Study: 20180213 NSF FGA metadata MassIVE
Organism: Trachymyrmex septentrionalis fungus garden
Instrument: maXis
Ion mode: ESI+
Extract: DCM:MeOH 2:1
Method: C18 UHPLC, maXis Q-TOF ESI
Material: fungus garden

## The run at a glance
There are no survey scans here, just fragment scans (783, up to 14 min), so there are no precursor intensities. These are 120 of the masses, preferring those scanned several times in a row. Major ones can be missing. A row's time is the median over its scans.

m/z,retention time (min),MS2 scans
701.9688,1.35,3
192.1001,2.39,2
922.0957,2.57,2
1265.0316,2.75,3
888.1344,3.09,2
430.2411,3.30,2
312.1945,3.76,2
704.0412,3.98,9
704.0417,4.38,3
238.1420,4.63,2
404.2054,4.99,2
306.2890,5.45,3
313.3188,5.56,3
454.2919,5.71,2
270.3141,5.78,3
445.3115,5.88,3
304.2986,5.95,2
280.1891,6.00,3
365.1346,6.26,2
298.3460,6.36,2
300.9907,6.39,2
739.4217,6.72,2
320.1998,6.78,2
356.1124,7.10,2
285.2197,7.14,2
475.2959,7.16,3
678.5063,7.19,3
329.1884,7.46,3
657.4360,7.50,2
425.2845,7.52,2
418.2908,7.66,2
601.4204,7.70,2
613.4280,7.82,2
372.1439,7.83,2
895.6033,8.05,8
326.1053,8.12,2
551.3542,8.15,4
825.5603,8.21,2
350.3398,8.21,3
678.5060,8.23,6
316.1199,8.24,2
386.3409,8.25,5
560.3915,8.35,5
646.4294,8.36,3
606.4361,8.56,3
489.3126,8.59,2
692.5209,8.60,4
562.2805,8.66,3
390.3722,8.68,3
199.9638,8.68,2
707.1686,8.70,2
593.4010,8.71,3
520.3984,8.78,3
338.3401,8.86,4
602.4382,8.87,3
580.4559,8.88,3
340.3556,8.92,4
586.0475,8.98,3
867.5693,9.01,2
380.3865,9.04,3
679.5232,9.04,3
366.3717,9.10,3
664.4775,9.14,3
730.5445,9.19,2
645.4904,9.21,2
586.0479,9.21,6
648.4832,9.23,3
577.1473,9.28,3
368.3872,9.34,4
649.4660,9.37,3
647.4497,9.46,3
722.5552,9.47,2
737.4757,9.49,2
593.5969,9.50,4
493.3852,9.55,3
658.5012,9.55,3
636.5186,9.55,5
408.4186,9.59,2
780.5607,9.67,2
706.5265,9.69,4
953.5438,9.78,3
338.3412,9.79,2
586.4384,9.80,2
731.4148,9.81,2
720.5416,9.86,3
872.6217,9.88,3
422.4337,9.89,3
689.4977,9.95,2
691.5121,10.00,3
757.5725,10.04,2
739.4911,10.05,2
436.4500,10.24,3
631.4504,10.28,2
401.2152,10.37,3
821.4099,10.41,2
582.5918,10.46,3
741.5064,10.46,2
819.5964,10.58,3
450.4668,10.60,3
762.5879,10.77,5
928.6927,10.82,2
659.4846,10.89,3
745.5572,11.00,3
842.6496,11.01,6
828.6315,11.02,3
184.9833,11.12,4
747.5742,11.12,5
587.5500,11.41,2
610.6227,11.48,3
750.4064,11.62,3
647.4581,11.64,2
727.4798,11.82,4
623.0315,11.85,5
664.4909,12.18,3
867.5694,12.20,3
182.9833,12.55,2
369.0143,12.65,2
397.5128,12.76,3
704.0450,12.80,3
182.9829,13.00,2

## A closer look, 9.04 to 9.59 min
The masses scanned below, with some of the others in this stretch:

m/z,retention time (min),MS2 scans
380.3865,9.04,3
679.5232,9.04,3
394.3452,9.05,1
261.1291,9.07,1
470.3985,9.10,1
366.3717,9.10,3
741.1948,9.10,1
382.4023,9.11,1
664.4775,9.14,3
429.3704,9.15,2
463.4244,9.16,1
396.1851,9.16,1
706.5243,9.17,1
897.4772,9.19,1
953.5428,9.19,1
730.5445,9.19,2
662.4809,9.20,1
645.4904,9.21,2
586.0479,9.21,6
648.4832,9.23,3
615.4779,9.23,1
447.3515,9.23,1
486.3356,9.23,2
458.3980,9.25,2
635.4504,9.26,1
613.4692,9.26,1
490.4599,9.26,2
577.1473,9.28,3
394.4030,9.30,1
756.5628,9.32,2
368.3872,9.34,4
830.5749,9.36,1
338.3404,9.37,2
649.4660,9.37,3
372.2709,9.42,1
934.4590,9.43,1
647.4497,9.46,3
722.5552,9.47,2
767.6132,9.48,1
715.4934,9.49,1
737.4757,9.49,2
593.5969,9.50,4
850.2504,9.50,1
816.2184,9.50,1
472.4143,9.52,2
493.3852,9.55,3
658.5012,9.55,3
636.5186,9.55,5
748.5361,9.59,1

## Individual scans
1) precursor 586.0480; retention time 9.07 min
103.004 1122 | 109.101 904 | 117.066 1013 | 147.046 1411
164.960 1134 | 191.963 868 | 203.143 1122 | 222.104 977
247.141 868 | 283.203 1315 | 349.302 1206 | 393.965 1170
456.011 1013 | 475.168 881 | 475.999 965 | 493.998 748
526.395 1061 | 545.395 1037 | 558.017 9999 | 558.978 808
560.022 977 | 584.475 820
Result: Mass differences fit C2H4 to 558.017. By mass alone: 109.101 C8H13+.

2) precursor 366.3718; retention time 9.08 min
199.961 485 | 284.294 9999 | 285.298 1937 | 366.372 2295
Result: [M+H]+ of C24H47NO; a weak lead is N-cyclohexyloctadecanamide, CCCCCCCCCCCCCCCCCC(=O)NC1CCCCC1 or something close to it. (p = 0.64).
Peaks:
366.372 C24H48NO+ precursor
284.294 C18H38NO+ (C6H10 lost)

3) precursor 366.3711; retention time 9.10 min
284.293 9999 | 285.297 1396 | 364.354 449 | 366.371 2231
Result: Best ion formula, uncertain: C24H48NO+. A better scan would help confirm this. (p = 0.81).
Peaks:
366.371 C24H48NO+ precursor
284.293 C18H38NO+ (C6H10 lost)
Ranked candidates for C24H47NO [M+H]+:
N-cyclohexyloctadecanamide, CCCCCCCCCCCCCCCCCC(=O)NC1CCCCC1 (0.14)
N-(3-ethylcyclobutyl)octadecanamide, CCCCCCCCCCCCCCCCCC(=O)NC1CC(CC)C1 (0.03)
other (0.83)

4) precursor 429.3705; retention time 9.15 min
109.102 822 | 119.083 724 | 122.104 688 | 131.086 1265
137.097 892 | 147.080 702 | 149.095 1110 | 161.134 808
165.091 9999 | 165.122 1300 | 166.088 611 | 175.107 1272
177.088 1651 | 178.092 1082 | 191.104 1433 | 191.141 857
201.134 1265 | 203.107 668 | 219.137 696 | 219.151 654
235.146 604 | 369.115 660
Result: Ion formula C29H49O2+; adduct and structure open. (p = 0.93).
Peaks:
219.137 C14H19O2+
203.107 C13H15O2+
165.091 C10H13O2+
149.095 C10H13O+
147.080 C10H11O+
137.097 C9H13O+
131.086 C10H11+
109.102 C8H13+

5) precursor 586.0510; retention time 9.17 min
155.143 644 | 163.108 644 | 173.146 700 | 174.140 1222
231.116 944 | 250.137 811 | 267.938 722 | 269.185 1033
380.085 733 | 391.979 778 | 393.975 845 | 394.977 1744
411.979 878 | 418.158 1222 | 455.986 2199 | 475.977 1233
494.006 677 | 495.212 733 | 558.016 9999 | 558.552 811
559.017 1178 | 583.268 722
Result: Mass differences fit C2H4 to 558.016. By mass alone: 155.143 C10H19O+.

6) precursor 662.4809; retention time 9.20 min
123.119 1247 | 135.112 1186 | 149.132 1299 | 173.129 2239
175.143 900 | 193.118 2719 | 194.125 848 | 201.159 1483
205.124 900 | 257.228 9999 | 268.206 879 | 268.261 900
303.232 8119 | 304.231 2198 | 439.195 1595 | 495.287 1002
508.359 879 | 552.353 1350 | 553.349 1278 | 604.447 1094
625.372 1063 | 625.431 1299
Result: By mass alone: 149.132 C11H17+, 135.112 C5H15N2O2+.

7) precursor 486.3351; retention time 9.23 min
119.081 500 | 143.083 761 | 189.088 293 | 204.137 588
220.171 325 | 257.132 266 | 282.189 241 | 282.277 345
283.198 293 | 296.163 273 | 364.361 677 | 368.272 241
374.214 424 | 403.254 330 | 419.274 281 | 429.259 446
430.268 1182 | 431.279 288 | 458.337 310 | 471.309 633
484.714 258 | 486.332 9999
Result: Mass differences fit CO to 458.337.

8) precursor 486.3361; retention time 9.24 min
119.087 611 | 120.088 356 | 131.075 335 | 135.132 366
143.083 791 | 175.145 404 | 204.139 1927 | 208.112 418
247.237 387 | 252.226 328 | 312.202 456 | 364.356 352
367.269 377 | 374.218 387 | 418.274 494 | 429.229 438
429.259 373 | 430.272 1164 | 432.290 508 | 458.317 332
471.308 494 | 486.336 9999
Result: Mass differences fit C4H8 to 430.272, C5H8 to 418.274. By mass alone: 119.087 C9H11+.

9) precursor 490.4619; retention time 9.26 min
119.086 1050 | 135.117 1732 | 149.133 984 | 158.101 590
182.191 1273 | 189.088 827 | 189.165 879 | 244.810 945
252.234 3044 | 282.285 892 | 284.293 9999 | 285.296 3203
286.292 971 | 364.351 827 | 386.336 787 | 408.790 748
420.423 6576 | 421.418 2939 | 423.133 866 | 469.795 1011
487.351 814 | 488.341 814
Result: By mass alone: 149.133 C11H17+, 135.117 C10H15+, 119.086 C9H11+.

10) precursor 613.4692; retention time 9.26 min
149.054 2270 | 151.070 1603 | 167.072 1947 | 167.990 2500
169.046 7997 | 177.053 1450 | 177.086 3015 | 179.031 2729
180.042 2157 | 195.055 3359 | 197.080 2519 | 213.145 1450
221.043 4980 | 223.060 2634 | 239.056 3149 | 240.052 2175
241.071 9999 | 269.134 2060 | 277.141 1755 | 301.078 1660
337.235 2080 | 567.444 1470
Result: Not annotated.

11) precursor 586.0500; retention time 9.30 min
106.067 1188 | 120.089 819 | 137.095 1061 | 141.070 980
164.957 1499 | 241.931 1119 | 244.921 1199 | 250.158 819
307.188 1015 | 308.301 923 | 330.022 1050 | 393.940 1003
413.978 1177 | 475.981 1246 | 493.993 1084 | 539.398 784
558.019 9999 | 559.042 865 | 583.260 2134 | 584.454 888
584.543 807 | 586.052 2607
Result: Mass differences fit C2H4 to 558.019. By mass alone: 141.070 C11H9+.

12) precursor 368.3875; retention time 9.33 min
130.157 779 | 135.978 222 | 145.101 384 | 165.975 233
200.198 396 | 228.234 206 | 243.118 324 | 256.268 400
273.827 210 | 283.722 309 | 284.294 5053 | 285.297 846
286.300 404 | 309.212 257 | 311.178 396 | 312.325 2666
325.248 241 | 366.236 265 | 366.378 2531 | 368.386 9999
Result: [M+H]+ of C24H49NO; a weak lead is N-hexyloctadecanamide, CCCCCCCCCCCCCCCCCC(=O)NCCCCCC or something close to it. A better scan would help confirm this. (p = 0.56).
Peaks:
368.386 C24H50NO+ precursor
312.325 C20H42NO+ (C4H8 lost)
284.294 C18H38NO+ (C6H12 lost)

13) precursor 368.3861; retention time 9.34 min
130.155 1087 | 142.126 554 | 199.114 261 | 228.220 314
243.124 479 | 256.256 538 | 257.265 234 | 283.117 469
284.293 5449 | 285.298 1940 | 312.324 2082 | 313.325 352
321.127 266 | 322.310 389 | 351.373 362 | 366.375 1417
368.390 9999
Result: Likely formula C24H49NO ([M+H]+, ion C24H50NO+). A better scan would help confirm this. (p = 0.75).
Peaks:
368.390 C24H50NO+ precursor
312.324 C20H42NO+ (C4H8 lost)
284.293 C18H38NO+ (C6H12 lost)
Ranked candidates for C24H49NO [M+H]+:
N-hexyloctadecanamide, CCCCCCCCCCCCCCCCCC(=O)NCCCCCC (0.30)
N-butylicosanamide, CCCCCCCCCCCCCCCCCCCC(=O)NCCCC (0.04)
N-(3,3-dimethylbutyl)octadecanamide, CCCCCCCCCCCCCCCCCC(=O)NCCC(C)(C)C (0.03)
other (0.63)

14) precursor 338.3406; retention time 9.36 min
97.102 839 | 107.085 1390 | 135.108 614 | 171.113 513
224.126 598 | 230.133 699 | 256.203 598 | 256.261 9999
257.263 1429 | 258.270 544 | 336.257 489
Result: [M+H]+ of C22H43NO; a weak lead is N-cyclohexylhexadecanamide, CCCCCCCCCCCCCCCC(=O)NC1CCCCC1 or something close to it. A better scan would help confirm this. (p = 0.67).
Peaks:
256.261 C16H34NO+ (C6H10 lost)
107.085 C8H11+

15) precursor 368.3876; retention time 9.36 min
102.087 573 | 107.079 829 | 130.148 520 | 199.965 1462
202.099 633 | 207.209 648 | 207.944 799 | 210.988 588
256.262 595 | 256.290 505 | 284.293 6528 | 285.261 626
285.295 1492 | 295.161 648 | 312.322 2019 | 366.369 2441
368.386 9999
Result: Ion formula C24H50NO+; adduct and structure open. A better scan would help confirm this.

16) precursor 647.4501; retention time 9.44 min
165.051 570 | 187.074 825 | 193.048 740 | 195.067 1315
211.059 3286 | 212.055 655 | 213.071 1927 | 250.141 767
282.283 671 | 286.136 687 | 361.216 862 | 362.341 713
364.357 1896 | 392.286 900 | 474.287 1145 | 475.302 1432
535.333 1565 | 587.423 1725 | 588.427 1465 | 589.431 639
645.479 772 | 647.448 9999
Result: Best ion formula, uncertain: C36H64NaO8+. A better scan would help confirm this.

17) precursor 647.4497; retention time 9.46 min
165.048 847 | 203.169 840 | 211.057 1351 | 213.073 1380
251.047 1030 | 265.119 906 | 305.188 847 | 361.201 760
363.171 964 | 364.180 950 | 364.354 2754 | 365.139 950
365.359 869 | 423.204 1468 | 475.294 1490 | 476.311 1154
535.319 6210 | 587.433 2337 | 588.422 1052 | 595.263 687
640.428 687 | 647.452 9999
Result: Best ion formula, uncertain: C36H64NaO8+. A better scan would help confirm this.

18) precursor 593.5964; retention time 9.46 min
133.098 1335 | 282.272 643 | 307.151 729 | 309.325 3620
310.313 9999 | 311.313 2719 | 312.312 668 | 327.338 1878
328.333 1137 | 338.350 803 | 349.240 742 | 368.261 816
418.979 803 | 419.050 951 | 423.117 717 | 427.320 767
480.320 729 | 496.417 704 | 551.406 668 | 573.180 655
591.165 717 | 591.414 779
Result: Likely formula C38H76N2O2 ([M+H]+, ion C38H77N2O2+).

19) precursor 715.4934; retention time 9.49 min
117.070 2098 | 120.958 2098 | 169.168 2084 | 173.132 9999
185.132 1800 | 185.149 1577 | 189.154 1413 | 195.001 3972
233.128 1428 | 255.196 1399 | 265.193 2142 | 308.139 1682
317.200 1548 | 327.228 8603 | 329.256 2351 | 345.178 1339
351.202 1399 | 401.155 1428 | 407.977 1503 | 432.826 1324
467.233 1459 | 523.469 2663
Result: By mass alone: 169.168 C10H21N2+, 117.070 C9H9+.

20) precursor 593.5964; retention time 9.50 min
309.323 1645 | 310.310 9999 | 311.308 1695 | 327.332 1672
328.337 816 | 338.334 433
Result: Best ion formula, uncertain: C38H77N2O2+. A better scan would help confirm this. (p = 0.82).
Peaks:
310.310 C20H40NO+
309.323 C20H41N2+
Ranked candidates for C38H76N2O2 [M+H]+:
CCCCCCCCCCCCCCCCCC(=O)NCCNC(=O)CCCCCCCCCCCCCCCCC (0.31)
CC(C)CCCCCCCCCCCCCCC(=O)NCCNC(=O)CCCCCCCCCCCCCCC(C)C (0.05)
other (0.64)

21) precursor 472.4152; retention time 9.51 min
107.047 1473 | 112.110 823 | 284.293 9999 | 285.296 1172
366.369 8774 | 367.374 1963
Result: Formula candidates: C31H54NO2+, score 0.71. If right, neutral C31H53NO2, [M+H]+. Under C31H54NO2+: peaks explained: 366.369 C24H48NO+, 284.293 C18H38NO+.

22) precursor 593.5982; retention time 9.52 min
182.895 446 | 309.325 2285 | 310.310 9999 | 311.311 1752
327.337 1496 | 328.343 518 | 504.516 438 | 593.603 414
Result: Likely CCCCCCCCCCCCCCCCCC(=O)NCCNC(=O)CCCCCCCCCCCCCCCCC or a close isomer (C38H76N2O2, [M+H]+). (p = 0.73). Class: Fatty Acyls.
Peaks:
593.603 C38H77N2O2+ precursor
504.516 C34H66NO+ (C4H11NO lost)
327.337 C20H43N2O+
310.310 C20H40NO+
309.325 C20H41N2+

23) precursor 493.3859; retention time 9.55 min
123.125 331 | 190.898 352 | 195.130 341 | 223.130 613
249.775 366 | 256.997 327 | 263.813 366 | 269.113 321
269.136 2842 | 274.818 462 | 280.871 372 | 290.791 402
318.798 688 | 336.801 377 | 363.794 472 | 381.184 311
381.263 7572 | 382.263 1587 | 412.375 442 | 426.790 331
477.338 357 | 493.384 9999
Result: Likely formula C28H54O5 ([M+Na]+, ion C28H54NaO5+). A better scan would help confirm this. (p = 0.78).
Peaks:
493.384 C28H54NaO5+ precursor
381.263 C20H38NaO5+ (C8H16 lost)
Ranked candidates for C28H54O5 [M+Na]+:
2-ethylhexyl 6-[6-(2-ethylhexoxy)-6-oxohexoxy]hexanoate, CCCCC(CC)COC(=O)CCCCCOCCCCCC(=O)OCC(CC)CCCC (0.17)
other (0.83)

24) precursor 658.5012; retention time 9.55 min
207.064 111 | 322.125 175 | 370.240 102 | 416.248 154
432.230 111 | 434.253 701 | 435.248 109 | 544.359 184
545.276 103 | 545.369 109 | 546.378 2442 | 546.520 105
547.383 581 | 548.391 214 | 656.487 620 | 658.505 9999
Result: Formula candidates: C40H68NO6+, score 0.23.

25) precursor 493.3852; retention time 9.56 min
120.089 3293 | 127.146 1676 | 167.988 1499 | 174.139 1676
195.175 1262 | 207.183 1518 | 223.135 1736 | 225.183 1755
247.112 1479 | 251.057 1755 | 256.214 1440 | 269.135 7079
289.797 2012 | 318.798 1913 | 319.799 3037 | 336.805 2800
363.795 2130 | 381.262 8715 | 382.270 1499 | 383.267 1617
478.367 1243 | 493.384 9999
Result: Best ion formula, uncertain: C28H54NaO5+. A better scan would help confirm this.

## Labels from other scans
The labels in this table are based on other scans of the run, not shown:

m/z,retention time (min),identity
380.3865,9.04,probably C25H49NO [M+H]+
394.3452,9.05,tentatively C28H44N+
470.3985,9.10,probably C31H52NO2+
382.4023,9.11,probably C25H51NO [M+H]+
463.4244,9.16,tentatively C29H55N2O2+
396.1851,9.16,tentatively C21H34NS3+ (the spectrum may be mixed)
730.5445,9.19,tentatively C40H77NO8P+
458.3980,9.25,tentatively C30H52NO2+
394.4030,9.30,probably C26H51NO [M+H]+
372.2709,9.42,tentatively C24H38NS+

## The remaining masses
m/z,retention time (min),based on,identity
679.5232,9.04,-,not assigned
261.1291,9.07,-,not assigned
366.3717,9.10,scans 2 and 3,"tentatively N-cyclohexyloctadecanamide or an isomer, C24H47NO [M+H]+, usually a lab contaminant"
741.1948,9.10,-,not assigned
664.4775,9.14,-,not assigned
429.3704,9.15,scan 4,C29H49O2+
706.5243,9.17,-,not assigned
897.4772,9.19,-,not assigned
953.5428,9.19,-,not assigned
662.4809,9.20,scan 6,not assigned
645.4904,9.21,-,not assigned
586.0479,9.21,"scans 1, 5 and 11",not assigned
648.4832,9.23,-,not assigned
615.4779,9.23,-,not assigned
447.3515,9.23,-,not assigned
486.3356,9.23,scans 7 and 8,not assigned
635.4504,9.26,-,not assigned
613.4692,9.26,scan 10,not assigned
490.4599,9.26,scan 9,not assigned
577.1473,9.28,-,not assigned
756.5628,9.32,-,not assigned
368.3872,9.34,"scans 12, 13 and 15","tentatively N-hexyloctadecanamide or an isomer, C24H49NO [M+H]+"
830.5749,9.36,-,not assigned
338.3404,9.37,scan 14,"tentatively N-cyclohexylhexadecanamide or an isomer, C22H43NO [M+H]+, usually a lab contaminant"
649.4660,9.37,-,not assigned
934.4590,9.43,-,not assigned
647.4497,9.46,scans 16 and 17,tentatively C36H64NaO8+
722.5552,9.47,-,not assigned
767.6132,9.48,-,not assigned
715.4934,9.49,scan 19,not assigned
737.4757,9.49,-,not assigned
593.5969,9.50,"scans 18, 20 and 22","likely CCCCCCCCCCCCCCCCCC(=O)NCCNC(=O)CCCCCCCCCCCCCCCCC or an isomer, C38H76N2O2 [M+H]+, usually a lab contaminant"
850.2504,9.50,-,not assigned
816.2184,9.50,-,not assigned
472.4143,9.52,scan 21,not assigned
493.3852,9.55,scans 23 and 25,probably C28H54O5 [M+Na]+
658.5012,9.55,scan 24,not assigned
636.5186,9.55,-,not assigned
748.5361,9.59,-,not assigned